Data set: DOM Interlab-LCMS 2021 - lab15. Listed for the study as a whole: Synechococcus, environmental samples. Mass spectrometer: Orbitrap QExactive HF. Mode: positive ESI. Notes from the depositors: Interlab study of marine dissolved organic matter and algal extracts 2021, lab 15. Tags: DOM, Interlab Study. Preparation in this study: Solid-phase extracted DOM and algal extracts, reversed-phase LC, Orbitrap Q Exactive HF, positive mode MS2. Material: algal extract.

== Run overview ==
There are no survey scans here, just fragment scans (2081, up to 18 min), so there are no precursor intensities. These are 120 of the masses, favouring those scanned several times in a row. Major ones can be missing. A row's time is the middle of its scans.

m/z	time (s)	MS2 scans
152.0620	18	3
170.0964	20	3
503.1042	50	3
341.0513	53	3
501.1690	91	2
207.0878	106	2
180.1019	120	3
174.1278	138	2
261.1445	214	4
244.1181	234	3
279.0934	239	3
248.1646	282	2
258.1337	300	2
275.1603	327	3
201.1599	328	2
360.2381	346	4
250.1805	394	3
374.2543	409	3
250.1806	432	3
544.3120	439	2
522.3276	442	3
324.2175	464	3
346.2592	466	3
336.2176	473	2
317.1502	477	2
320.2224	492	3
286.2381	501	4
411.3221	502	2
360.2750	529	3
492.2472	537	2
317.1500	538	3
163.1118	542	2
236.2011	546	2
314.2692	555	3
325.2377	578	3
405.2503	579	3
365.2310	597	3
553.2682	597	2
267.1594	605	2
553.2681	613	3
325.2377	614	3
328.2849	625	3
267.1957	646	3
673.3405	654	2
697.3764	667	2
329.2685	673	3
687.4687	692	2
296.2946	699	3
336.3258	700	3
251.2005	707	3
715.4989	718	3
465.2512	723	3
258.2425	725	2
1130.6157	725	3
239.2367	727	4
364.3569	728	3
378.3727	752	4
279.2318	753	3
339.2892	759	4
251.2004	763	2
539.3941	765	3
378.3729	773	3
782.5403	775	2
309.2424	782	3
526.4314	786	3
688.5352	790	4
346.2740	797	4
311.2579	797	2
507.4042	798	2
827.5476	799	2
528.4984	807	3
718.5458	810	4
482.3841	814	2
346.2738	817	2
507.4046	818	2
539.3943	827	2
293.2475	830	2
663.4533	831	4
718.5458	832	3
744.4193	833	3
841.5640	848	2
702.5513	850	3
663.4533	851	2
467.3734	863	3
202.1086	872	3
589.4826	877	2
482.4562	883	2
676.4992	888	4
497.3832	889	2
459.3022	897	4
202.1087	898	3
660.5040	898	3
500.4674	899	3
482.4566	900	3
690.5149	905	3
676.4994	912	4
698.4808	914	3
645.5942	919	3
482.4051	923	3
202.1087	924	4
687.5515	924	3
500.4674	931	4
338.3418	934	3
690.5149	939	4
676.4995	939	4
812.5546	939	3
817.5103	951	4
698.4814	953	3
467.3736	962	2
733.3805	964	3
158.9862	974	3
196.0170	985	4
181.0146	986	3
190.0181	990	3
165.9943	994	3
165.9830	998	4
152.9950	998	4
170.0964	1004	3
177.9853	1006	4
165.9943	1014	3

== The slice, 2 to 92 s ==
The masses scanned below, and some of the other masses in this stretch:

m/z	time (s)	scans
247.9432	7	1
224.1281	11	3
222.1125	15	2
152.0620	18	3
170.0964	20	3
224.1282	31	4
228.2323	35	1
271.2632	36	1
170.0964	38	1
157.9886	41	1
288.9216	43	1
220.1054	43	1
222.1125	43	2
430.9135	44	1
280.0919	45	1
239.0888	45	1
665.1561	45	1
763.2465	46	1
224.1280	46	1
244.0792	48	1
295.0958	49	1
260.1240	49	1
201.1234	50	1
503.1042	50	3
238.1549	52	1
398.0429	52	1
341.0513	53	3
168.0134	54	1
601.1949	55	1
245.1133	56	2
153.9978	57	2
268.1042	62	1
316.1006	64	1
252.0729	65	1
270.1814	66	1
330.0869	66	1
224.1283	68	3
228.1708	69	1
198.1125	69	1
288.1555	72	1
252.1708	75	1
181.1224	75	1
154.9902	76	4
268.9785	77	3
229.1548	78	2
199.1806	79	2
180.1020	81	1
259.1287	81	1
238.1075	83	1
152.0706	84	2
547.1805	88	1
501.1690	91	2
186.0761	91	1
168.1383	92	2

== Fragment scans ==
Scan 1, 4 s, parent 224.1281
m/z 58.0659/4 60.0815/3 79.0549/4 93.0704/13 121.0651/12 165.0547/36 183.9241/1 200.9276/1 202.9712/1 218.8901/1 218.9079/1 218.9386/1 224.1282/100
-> The ion is C12H18NO3+. (p = 1.00).
Assigned peaks:
- 58.0659 = C3H8N+
- 60.0815 = C3H10N+
- 79.0549 = C6H7+
- 93.0704 = C7H9+
- 121.0651 = C8H9O+
- 165.0547 = C9H9O3+ (loss of C3H9N)
- 224.1282 = C12H18NO3+ precursor

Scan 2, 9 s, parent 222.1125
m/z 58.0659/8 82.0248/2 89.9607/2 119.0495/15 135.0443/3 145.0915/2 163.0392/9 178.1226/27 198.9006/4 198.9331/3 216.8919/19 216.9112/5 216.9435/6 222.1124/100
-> The ion is C12H16NO3+. (p = 1.00).
Assigned peaks:
- 58.0659 = C3H8N+
- 119.0495 = C8H7O+
- 135.0443 = C8H7O2+ (loss of C4H9NO)
- 163.0392 = C9H7O3+ (loss of C3H9N)
- 178.1226 = C11H16NO+ (loss of CO2)
- 222.1124 = C12H16NO3+ precursor

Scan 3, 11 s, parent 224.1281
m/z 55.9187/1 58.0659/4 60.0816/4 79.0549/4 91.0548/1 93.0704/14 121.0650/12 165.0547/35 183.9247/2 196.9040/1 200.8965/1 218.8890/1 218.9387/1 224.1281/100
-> The ion is C12H18NO3+. (p = 1.00).
Assigned peaks:
- 58.0659 = C3H8N+
- 60.0816 = C3H10N+
- 79.0549 = C6H7+
- 93.0704 = C7H9+
- 121.0650 = C8H9O+
- 165.0547 = C9H9O3+ (loss of C3H9N)
- 224.1281 = C12H18NO3+ precursor
Candidates for C12H18NO3 [M]+, with the chance of each:
- tyrosine betaine, C[N+](C)(C)C(Cc1ccc(O)cc1)C(=O)O (10%)
- C[N+](C)(C)CC(OC(=O)O)c1ccccc1 (in silico) (5%)
- other (85%)

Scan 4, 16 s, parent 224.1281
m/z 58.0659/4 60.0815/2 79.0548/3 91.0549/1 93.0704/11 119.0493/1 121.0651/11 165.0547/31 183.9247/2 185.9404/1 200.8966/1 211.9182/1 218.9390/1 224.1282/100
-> The ion is C12H18NO3+. (p = 1.00).
Assigned peaks:
- 58.0659 = C3H8N+
- 60.0815 = C3H10N+
- 79.0548 = C6H7+
- 93.0704 = C7H9+
- 121.0651 = C8H9O+
- 165.0547 = C9H9O3+ (loss of C3H9N)
- 224.1282 = C12H18NO3+ precursor
Candidates for C12H18NO3 [M]+, with the chance of each:
- tyrosine betaine, C[N+](C)(C)C(Cc1ccc(O)cc1)C(=O)O (10%)
- C[N+](C)(C)CC(OC(=O)O)c1ccccc1 (in silico) (5%)
- other (85%)

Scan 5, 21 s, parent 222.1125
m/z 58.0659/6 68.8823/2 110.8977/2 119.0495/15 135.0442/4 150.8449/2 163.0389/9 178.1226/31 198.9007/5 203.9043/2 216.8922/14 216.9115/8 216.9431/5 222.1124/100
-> The ion is C12H16NO3+. (p = 1.00).
Assigned peaks:
- 58.0659 = C3H8N+
- 119.0495 = C8H7O+
- 135.0442 = C8H7O2+ (loss of C4H9NO)
- 163.0389 = C9H7O3+ (loss of C3H9N)
- 178.1226 = C11H16NO+ (loss of CO2)
- 222.1124 = C12H16NO3+ precursor

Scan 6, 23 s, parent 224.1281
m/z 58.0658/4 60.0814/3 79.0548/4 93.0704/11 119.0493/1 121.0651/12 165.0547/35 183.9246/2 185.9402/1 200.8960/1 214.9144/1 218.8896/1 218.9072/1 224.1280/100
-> The ion is C12H18NO3+. (p = 1.00).
Assigned peaks:
- 58.0658 = C3H8N+
- 60.0814 = C3H10N+
- 79.0548 = C6H7+
- 93.0704 = C7H9+
- 121.0651 = C8H9O+
- 165.0547 = C9H9O3+ (loss of C3H9N)
- 224.1280 = C12H18NO3+ precursor

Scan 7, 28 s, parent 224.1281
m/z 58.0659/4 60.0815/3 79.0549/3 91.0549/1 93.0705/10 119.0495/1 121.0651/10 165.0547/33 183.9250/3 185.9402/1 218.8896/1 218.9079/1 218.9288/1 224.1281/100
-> The ion is C12H18NO3+. (p = 1.00).
Assigned peaks:
- 58.0659 = C3H8N+
- 60.0815 = C3H10N+
- 79.0549 = C6H7+
- 93.0705 = C7H9+
- 121.0651 = C8H9O+
- 165.0547 = C9H9O3+ (loss of C3H9N)
- 224.1281 = C12H18NO3+ precursor
Candidates for C12H18NO3 [M]+, with the chance of each:
- tyrosine betaine, C[N+](C)(C)C(Cc1ccc(O)cc1)C(=O)O (10%)
- C[N+](C)(C)CC(OC(=O)O)c1ccccc1 (in silico) (5%)
- other (85%)

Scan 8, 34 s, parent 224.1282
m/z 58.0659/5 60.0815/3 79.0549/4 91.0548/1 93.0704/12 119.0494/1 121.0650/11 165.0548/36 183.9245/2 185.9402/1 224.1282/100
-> The ion is C12H18NO3+. (p = 1.00).
Assigned peaks:
- 58.0659 = C3H8N+
- 60.0815 = C3H10N+
- 79.0549 = C6H7+
- 93.0704 = C7H9+
- 121.0650 = C8H9O+
- 165.0548 = C9H9O3+ (loss of C3H9N)
- 224.1282 = C12H18NO3+ precursor
Candidates for C12H18NO3 [M]+, with the chance of each:
- tyrosine betaine, C[N+](C)(C)C(Cc1ccc(O)cc1)C(=O)O (10%)
- C[N+](C)(C)CC(OC(=O)O)c1ccccc1 (in silico) (5%)
- other (85%)

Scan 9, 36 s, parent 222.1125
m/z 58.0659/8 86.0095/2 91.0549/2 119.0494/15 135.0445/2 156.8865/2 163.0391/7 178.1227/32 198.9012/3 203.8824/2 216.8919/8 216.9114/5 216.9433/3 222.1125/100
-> The ion is C12H16NO3+. (p = 1.00).
Assigned peaks:
- 58.0659 = C3H8N+
- 91.0549 = C7H7+
- 119.0494 = C8H7O+
- 135.0445 = C8H7O2+ (loss of C4H9NO)
- 163.0391 = C9H7O3+ (loss of C3H9N)
- 178.1227 = C11H16NO+ (loss of CO2)
- 222.1125 = C12H16NO3+ precursor

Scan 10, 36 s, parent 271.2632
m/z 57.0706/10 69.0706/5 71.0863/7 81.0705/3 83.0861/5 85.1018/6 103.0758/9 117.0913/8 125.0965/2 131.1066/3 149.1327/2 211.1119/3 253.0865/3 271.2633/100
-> Ion C17H35O2+, likely [M+H]+ of C17H34O2; structure open. (p = 0.94). Class: Fatty Acyls.
Assigned peaks:
- 57.0706 = C4H9+
- 69.0706 = C5H9+
- 71.0863 = C5H11+
- 81.0705 = C6H9+
- 83.0861 = C6H11+
- 85.1018 = C6H13+
- 103.0758 = C5H11O2+
- 117.0913 = C6H13O2+
- 125.0965 = C8H13O+
- 131.1066 = C7H15O2+
- 149.1327 = C11H17+
- 271.2633 = C17H35O2+ precursor

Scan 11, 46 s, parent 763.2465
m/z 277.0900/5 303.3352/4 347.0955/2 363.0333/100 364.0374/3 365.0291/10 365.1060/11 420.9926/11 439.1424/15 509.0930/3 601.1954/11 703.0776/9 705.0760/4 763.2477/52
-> Mass differences fit C6H10O5 to 601.1954, C12H20O10 to 439.1424.

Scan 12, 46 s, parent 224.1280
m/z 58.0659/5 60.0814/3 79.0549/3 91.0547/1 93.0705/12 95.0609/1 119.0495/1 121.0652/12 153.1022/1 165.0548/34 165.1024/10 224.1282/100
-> The ion is C12H18NO3+. (p = 1.00).
Assigned peaks:
- 58.0659 = C3H8N+
- 60.0814 = C3H10N+
- 79.0549 = C6H7+
- 93.0705 = C7H9+
- 121.0652 = C8H9O+
- 165.0548 = C9H9O3+ (loss of C3H9N)
- 224.1282 = C12H18NO3+ precursor
Candidates for C12H18NO3 [M]+, with the chance of each:
- tyrosine betaine, C[N+](C)(C)C(Cc1ccc(O)cc1)C(=O)O (10%)
- C[N+](C)(C)CC(OC(=O)O)c1ccccc1 (in silico) (5%)
- other (85%)

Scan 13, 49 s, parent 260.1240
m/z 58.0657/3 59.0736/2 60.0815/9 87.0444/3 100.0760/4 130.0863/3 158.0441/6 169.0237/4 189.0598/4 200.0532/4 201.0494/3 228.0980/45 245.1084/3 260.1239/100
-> Tentative composition C10H18N3O5+. This spectrum alone may not be enough to confirm it. (p = 0.79).
Assigned peaks:
- 58.0657 = C3H8N+
- 60.0815 = C3H10N+
- 87.0444 = C4H7O2+
- 100.0760 = C5H10NO+
- 130.0863 = C6H12NO2+
- 228.0980 = C9H14N3O4+ (loss of CH4O)
- 260.1239 = C10H18N3O5+ precursor

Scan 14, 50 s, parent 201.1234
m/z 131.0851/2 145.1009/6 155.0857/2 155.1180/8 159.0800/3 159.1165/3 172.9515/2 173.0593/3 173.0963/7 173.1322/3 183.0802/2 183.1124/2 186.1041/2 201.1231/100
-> Tentative composition C9H17N2O3+.

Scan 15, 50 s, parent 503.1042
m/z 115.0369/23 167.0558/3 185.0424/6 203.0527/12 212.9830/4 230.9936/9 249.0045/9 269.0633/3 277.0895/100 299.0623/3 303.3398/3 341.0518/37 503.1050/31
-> Ion C15H28NaO15S+, likely [M+Na]+ of C15H28O15S; structure open. (p = 0.96).
Assigned peaks:
- 115.0369 = C3H8NaO3+
- 277.0895 = C9H18NaO8+
- 341.0518 = C9H18NaO10S+
- 503.1050 = C15H28NaO15S+ precursor

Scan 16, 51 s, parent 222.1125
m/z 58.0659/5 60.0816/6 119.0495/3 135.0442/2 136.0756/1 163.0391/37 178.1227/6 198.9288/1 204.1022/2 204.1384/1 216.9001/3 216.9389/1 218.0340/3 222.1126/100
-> The ion is C12H16NO3+. (p = 0.99).
Assigned peaks:
- 58.0659 = C3H8N+
- 60.0816 = C3H10N+
- 119.0495 = C8H7O+
- 135.0442 = C8H7O2+ (loss of C4H9NO)
- 163.0391 = C9H7O3+ (loss of C3H9N)
- 178.1227 = C11H16NO+ (loss of CO2)
- 204.1022 = C12H14NO2+ (loss of H2O)
- 222.1126 = C12H16NO3+ precursor

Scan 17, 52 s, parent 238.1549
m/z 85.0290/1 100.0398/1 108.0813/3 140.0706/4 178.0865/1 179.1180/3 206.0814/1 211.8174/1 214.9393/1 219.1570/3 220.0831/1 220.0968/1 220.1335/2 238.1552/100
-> By mass alone: 140.0706 C7H10NO2+, 108.0813 C7H10N+, 100.0398 C4H6NO2+, 85.0290 C4H5O2+.

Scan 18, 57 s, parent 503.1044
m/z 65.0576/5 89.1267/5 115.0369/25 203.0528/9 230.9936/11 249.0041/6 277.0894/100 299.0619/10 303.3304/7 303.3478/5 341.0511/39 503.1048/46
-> Ion C15H28NaO15S+, likely [M+Na]+ of C15H28O15S; structure open. (p = 0.95). Class: Glycerolipids.
Assigned peaks:
- 115.0369 = C3H8NaO3+
- 277.0894 = C9H18NaO8+
- 299.0619 = C9H15O11+
- 341.0511 = C9H18NaO10S+
- 503.1048 = C15H28NaO15S+ precursor

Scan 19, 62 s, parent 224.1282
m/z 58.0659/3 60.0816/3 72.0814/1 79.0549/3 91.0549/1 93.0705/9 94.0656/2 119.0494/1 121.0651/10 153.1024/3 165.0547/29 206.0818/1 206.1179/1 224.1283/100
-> The ion is C12H18NO3+. (p = 1.00).
Assigned peaks:
- 58.0659 = C3H8N+
- 60.0816 = C3H10N+
- 79.0549 = C6H7+
- 93.0705 = C7H9+
- 94.0656 = C6H8N+
- 121.0651 = C8H9O+
- 165.0547 = C9H9O3+ (loss of C3H9N)
- 206.1179 = C12H16NO2+ (loss of H2O)
- 224.1283 = C12H18NO3+ precursor

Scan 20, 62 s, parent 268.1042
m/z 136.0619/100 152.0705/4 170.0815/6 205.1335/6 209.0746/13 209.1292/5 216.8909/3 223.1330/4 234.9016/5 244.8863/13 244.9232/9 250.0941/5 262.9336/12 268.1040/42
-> Ion C10H14N5O4+, likely [M+H]+ of C10H13N5O4; structure open. (p = 0.86).
Assigned peaks:
- 136.0619 = C5H6N5+
- 170.0815 = C8H12NO3+ (loss of C2H2N4O)
- 250.0941 = C10H12N5O3+ (loss of H2O)
- 268.1040 = C10H14N5O4+ precursor
Candidates for C10H13N5O4 [M+H]+, with the chance of each:
- Adenosine, Nc1ncnc2c1ncn2C1OC(CO)C(O)C1O (29%)
- 2-(hydroxymethyl)-5-(2-imino-1H-purin-9-yl)oxolane-3,4-diol, N=c1nc2c(c[nH]1)ncn2C1OC(CO)C(O)C1O (12%)
- 2-(6-aminopurin-9-yl)oxane-3,4,5-triol, Nc1ncnc2c1ncn2C1OCC(O)C(O)C1O (5%)
- other (54%)

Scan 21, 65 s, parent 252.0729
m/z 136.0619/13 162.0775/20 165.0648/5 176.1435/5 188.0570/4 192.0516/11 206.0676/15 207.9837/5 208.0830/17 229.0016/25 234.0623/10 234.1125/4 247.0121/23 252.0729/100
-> Ion C9H10N5O4+, likely [M+H]+ of C9H9N5O4; structure open. (p = 0.99).
Assigned peaks:
- 136.0619 = C5H6N5+
- 162.0775 = C7H8N5+ (loss of C2H2O4)
- 165.0648 = C6H7N5O+•
- 188.0570 = C8H6N5O+ (loss of CH2O2 + H2O)
- 192.0516 = C7H6N5O2+ (loss of C2H4O2)
- 206.0676 = C8H8N5O2+ (loss of CH2O2)
- 208.0830 = C8H10N5O2+ (loss of CO2)
- 234.0623 = C9H8N5O3+ (loss of H2O)
- 252.0729 = C9H10N5O4+ precursor
Candidates for C9H9N5O4 [M+H]+, with the chance of each:
- 2-(9H-purin-6-ylamino)butanedioic acid, O=C(O)CC(Nc1ncnc2[nH]cnc12)C(=O)O (38%)
- other (62%)

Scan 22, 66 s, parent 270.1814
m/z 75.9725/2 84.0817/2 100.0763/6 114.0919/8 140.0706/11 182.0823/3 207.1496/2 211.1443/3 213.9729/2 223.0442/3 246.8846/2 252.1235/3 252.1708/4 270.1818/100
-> Tentative composition C13H24N3O3+. (p = 0.71).
Assigned peaks:
- 84.0817 = C5H10N+
- 100.0763 = C5H10NO+
- 114.0919 = C6H12NO+
- 140.0706 = C7H10NO2+
- 182.0823 = C9H12NO3+ (loss of C4H12N2)
- 207.1496 = C12H19N2O+ (loss of CH5NO2)
- 211.1443 = C11H19N2O2+ (loss of C2H5NO)
- 252.1708 = C13H22N3O2+ (loss of H2O)
- 270.1818 = C13H24N3O3+ precursor

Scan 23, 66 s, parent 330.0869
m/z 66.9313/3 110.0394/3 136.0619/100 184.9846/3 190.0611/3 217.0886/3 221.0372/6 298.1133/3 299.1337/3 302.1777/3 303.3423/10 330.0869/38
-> Formula candidates: C11H16N5O5S+, score 0.30. By mass alone: 136.0619 C5H6N5+. Possible markers: 136.0619 (protonated adenine).

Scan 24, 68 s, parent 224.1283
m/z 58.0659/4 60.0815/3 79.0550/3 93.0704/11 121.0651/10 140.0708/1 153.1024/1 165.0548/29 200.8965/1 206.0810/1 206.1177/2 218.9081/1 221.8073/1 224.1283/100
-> The ion is C12H18NO3+. (p = 1.00).
Assigned peaks:
- 58.0659 = C3H8N+
- 60.0815 = C3H10N+
- 79.0550 = C6H7+
- 93.0704 = C7H9+
- 121.0651 = C8H9O+
- 140.0708 = C7H10NO2+ (loss of C5H8O)
- 165.0548 = C9H9O3+ (loss of C3H9N)
- 206.1177 = C12H16NO2+ (loss of H2O)
- 224.1283 = C12H18NO3+ precursor

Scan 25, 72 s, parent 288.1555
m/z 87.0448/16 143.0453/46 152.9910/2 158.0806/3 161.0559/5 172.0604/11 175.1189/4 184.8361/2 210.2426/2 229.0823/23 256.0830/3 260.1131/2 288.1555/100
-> Mass differences fit C3H9N to 229.0823. By mass alone: 143.0453 C5H7N2O3+, 87.0448 C4H7O2+.

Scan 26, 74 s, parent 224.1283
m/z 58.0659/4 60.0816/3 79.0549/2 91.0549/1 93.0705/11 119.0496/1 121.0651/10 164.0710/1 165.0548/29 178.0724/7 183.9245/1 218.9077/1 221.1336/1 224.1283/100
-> The ion is C12H18NO3+. (p = 1.00).
Assigned peaks:
- 58.0659 = C3H8N+
- 60.0816 = C3H10N+
- 79.0549 = C6H7+
- 93.0705 = C7H9+
- 121.0651 = C8H9O+
- 165.0548 = C9H9O3+ (loss of C3H9N)
- 224.1283 = C12H18NO3+ precursor
Candidates for C12H18NO3 [M]+, with the chance of each:
- tyrosine betaine, C[N+](C)(C)C(Cc1ccc(O)cc1)C(=O)O (10%)
- C[N+](C)(C)CC(OC(=O)O)c1ccccc1 (in silico) (5%)
- other (85%)

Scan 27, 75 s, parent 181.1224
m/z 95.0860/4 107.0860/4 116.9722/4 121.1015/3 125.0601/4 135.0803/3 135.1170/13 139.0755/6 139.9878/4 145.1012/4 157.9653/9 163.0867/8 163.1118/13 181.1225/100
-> Ion C11H17O2+, likely [M+H]+ of C11H16O2; structure open. (p = 0.75).
Assigned peaks:
- 95.0860 = C7H11+ (loss of C4H6O2)
- 107.0860 = C8H11+ (loss of C3H6O2)
- 121.1015 = C9H13+ (loss of C2H4O2)
- 125.0601 = C7H9O2+ (loss of C4H8)
- 135.0803 = C9H11O+ (loss of C2H6O)
- 135.1170 = C10H15+ (loss of CH2O2)
- 139.0755 = C8H11O2+ (loss of C3H6)
- 145.1012 = C11H13+ (loss of 2 H2O)
- 163.1118 = C11H15O+ (loss of H2O)
- 181.1225 = C11H17O2+ precursor

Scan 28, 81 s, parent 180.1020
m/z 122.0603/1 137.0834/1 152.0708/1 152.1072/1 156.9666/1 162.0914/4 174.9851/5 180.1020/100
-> Ion C10H14NO2+, likely [M+H]+ of C10H13NO2; structure open. (p = 0.78).
Assigned peaks:
- 122.0603 = C7H8NO+ (loss of C3H6O)
- 137.0834 = C8H11NO+•
- 152.0708 = C8H10NO2+ (loss of C2H4)
- 152.1072 = C9H14NO+ (loss of CO)
- 162.0914 = C10H12NO+ (loss of H2O)
- 180.1020 = C10H14NO2+ precursor

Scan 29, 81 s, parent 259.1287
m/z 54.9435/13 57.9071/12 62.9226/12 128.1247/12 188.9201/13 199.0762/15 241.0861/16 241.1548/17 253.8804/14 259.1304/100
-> The ion is C11H19N2O5+. A better scan would help confirm this.

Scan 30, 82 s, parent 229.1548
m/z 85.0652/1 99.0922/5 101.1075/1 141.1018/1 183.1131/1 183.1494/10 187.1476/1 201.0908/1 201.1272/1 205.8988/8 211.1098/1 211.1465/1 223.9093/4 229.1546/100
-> Ion C11H21N2O3+, likely [M+H]+ of C11H20N2O3; structure open. (p = 0.73).
Assigned peaks:
- 85.0652 = C5H9O+
- 99.0922 = C5H11N2+
- 101.1075 = C5H13N2+
- 141.1018 = C7H13N2O+ (loss of C4H8O2)
- 183.1131 = C9H15N2O2+ (loss of C2H6O)
- 183.1494 = C10H19N2O+ (loss of CH2O2)
- 229.1546 = C11H21N2O3+ precursor

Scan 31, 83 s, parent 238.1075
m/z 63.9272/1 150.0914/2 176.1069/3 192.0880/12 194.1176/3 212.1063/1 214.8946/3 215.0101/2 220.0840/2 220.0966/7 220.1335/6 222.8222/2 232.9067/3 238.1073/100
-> The ion is C12H16NO4+. A better scan would help confirm this.

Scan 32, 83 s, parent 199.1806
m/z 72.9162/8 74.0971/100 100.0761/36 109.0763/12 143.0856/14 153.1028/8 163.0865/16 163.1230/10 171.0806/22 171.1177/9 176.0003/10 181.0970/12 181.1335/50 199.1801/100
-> Ion C11H23N2O+, likely [M+H]+ of C11H22N2O; structure open. A better scan would help confirm this. (p = 0.78).
Assigned peaks:
- 74.0971 = C4H12N+
- 100.0761 = C5H10NO+ (loss of C6H13N)
- 109.0763 = C6H9N2+
- 199.1801 = C11H23N2O+ precursor
Candidates for C11H22N2O [M+H]+, with the chance of each:
- 3-cyclohexyl-1,1-diethylurea, CCN(CC)C(=O)NC1CCCCC1 (12%)
- other (88%)

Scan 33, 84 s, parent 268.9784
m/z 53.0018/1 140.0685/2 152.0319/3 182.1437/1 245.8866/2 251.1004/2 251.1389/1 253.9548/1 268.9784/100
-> Reads as inorganic or metal-containing ion. A better scan would help confirm this. (p = 0.78)

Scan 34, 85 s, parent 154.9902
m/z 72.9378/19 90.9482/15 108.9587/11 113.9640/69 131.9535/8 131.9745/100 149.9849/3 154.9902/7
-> Reads as inorganic or metal-containing ion. (p = 0.80)

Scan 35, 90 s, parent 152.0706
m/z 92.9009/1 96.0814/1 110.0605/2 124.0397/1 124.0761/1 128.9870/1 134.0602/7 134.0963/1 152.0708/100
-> The ion is C8H10NO2+. (p = 1.00).
Assigned peaks:
- 96.0814 = C6H10N+ (loss of C2O2)
- 110.0605 = C6H8NO+ (loss of C2H2O)
- 124.0397 = C6H6NO2+ (loss of C2H4)
- 124.0761 = C7H10NO+ (loss of CO)
- 134.0602 = C8H8NO+ (loss of H2O)
- 152.0708 = C8H10NO2+ precursor

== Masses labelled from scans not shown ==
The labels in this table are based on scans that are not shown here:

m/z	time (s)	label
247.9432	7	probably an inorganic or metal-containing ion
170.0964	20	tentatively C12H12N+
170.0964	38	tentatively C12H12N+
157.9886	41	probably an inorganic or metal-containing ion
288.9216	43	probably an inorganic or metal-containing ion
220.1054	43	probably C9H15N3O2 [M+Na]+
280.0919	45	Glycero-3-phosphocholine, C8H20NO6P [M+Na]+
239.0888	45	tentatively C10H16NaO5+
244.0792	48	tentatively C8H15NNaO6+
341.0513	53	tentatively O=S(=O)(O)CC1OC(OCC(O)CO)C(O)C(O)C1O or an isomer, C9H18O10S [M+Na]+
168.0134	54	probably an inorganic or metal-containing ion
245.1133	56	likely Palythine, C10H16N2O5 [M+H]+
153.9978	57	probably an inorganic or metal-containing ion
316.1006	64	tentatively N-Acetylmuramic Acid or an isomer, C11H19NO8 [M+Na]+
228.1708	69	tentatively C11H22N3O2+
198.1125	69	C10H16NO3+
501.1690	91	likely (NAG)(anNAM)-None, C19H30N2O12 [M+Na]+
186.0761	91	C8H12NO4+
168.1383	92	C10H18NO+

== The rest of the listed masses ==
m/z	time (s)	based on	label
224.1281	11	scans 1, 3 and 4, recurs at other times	C12H18NO3+ (perhaps background, or a peak's tail)
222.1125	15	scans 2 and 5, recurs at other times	C12H16NO3+ (perhaps background, or a peak's tail)
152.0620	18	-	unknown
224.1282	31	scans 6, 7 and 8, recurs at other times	C12H18NO3+ (perhaps background, or a peak's tail)
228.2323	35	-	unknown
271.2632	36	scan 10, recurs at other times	probably C17H34O2 [M+H]+ (perhaps background, or a peak's tail)
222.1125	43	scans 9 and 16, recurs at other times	C12H16NO3+ (perhaps background, or a peak's tail)
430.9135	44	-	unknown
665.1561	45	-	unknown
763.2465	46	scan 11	unknown
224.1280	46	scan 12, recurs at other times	C12H18NO3+ (perhaps background, or a peak's tail)
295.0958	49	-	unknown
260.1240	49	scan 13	tentatively C10H18N3O5+
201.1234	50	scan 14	tentatively C9H17N2O3+
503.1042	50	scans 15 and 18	probably C15H28O15S [M+Na]+
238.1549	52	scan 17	unknown
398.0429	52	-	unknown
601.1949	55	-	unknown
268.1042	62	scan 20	probably C10H13N5O4 [M+H]+
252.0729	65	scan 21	probably C9H9N5O4 [M+H]+
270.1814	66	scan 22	tentatively C13H24N3O3+
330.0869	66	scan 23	unknown
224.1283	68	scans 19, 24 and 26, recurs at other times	C12H18NO3+ (perhaps background, or a peak's tail)
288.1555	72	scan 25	unknown
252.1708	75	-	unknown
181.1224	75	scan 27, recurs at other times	probably C11H16O2 [M+H]+ (perhaps background, or a peak's tail)
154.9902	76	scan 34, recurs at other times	probably an inorganic or metal-containing ion (perhaps background, or a peak's tail)
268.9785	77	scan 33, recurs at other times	probably an inorganic or metal-containing ion (perhaps background, or a peak's tail)
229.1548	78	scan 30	probably C11H20N2O3 [M+H]+
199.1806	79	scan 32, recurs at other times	probably C11H22N2O [M+H]+ (perhaps background, or a peak's tail)
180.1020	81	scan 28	probably C10H13NO2 [M+H]+
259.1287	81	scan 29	probably C11H19N2O5+
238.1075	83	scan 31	probably C12H16NO4+
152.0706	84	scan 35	C8H10NO2+
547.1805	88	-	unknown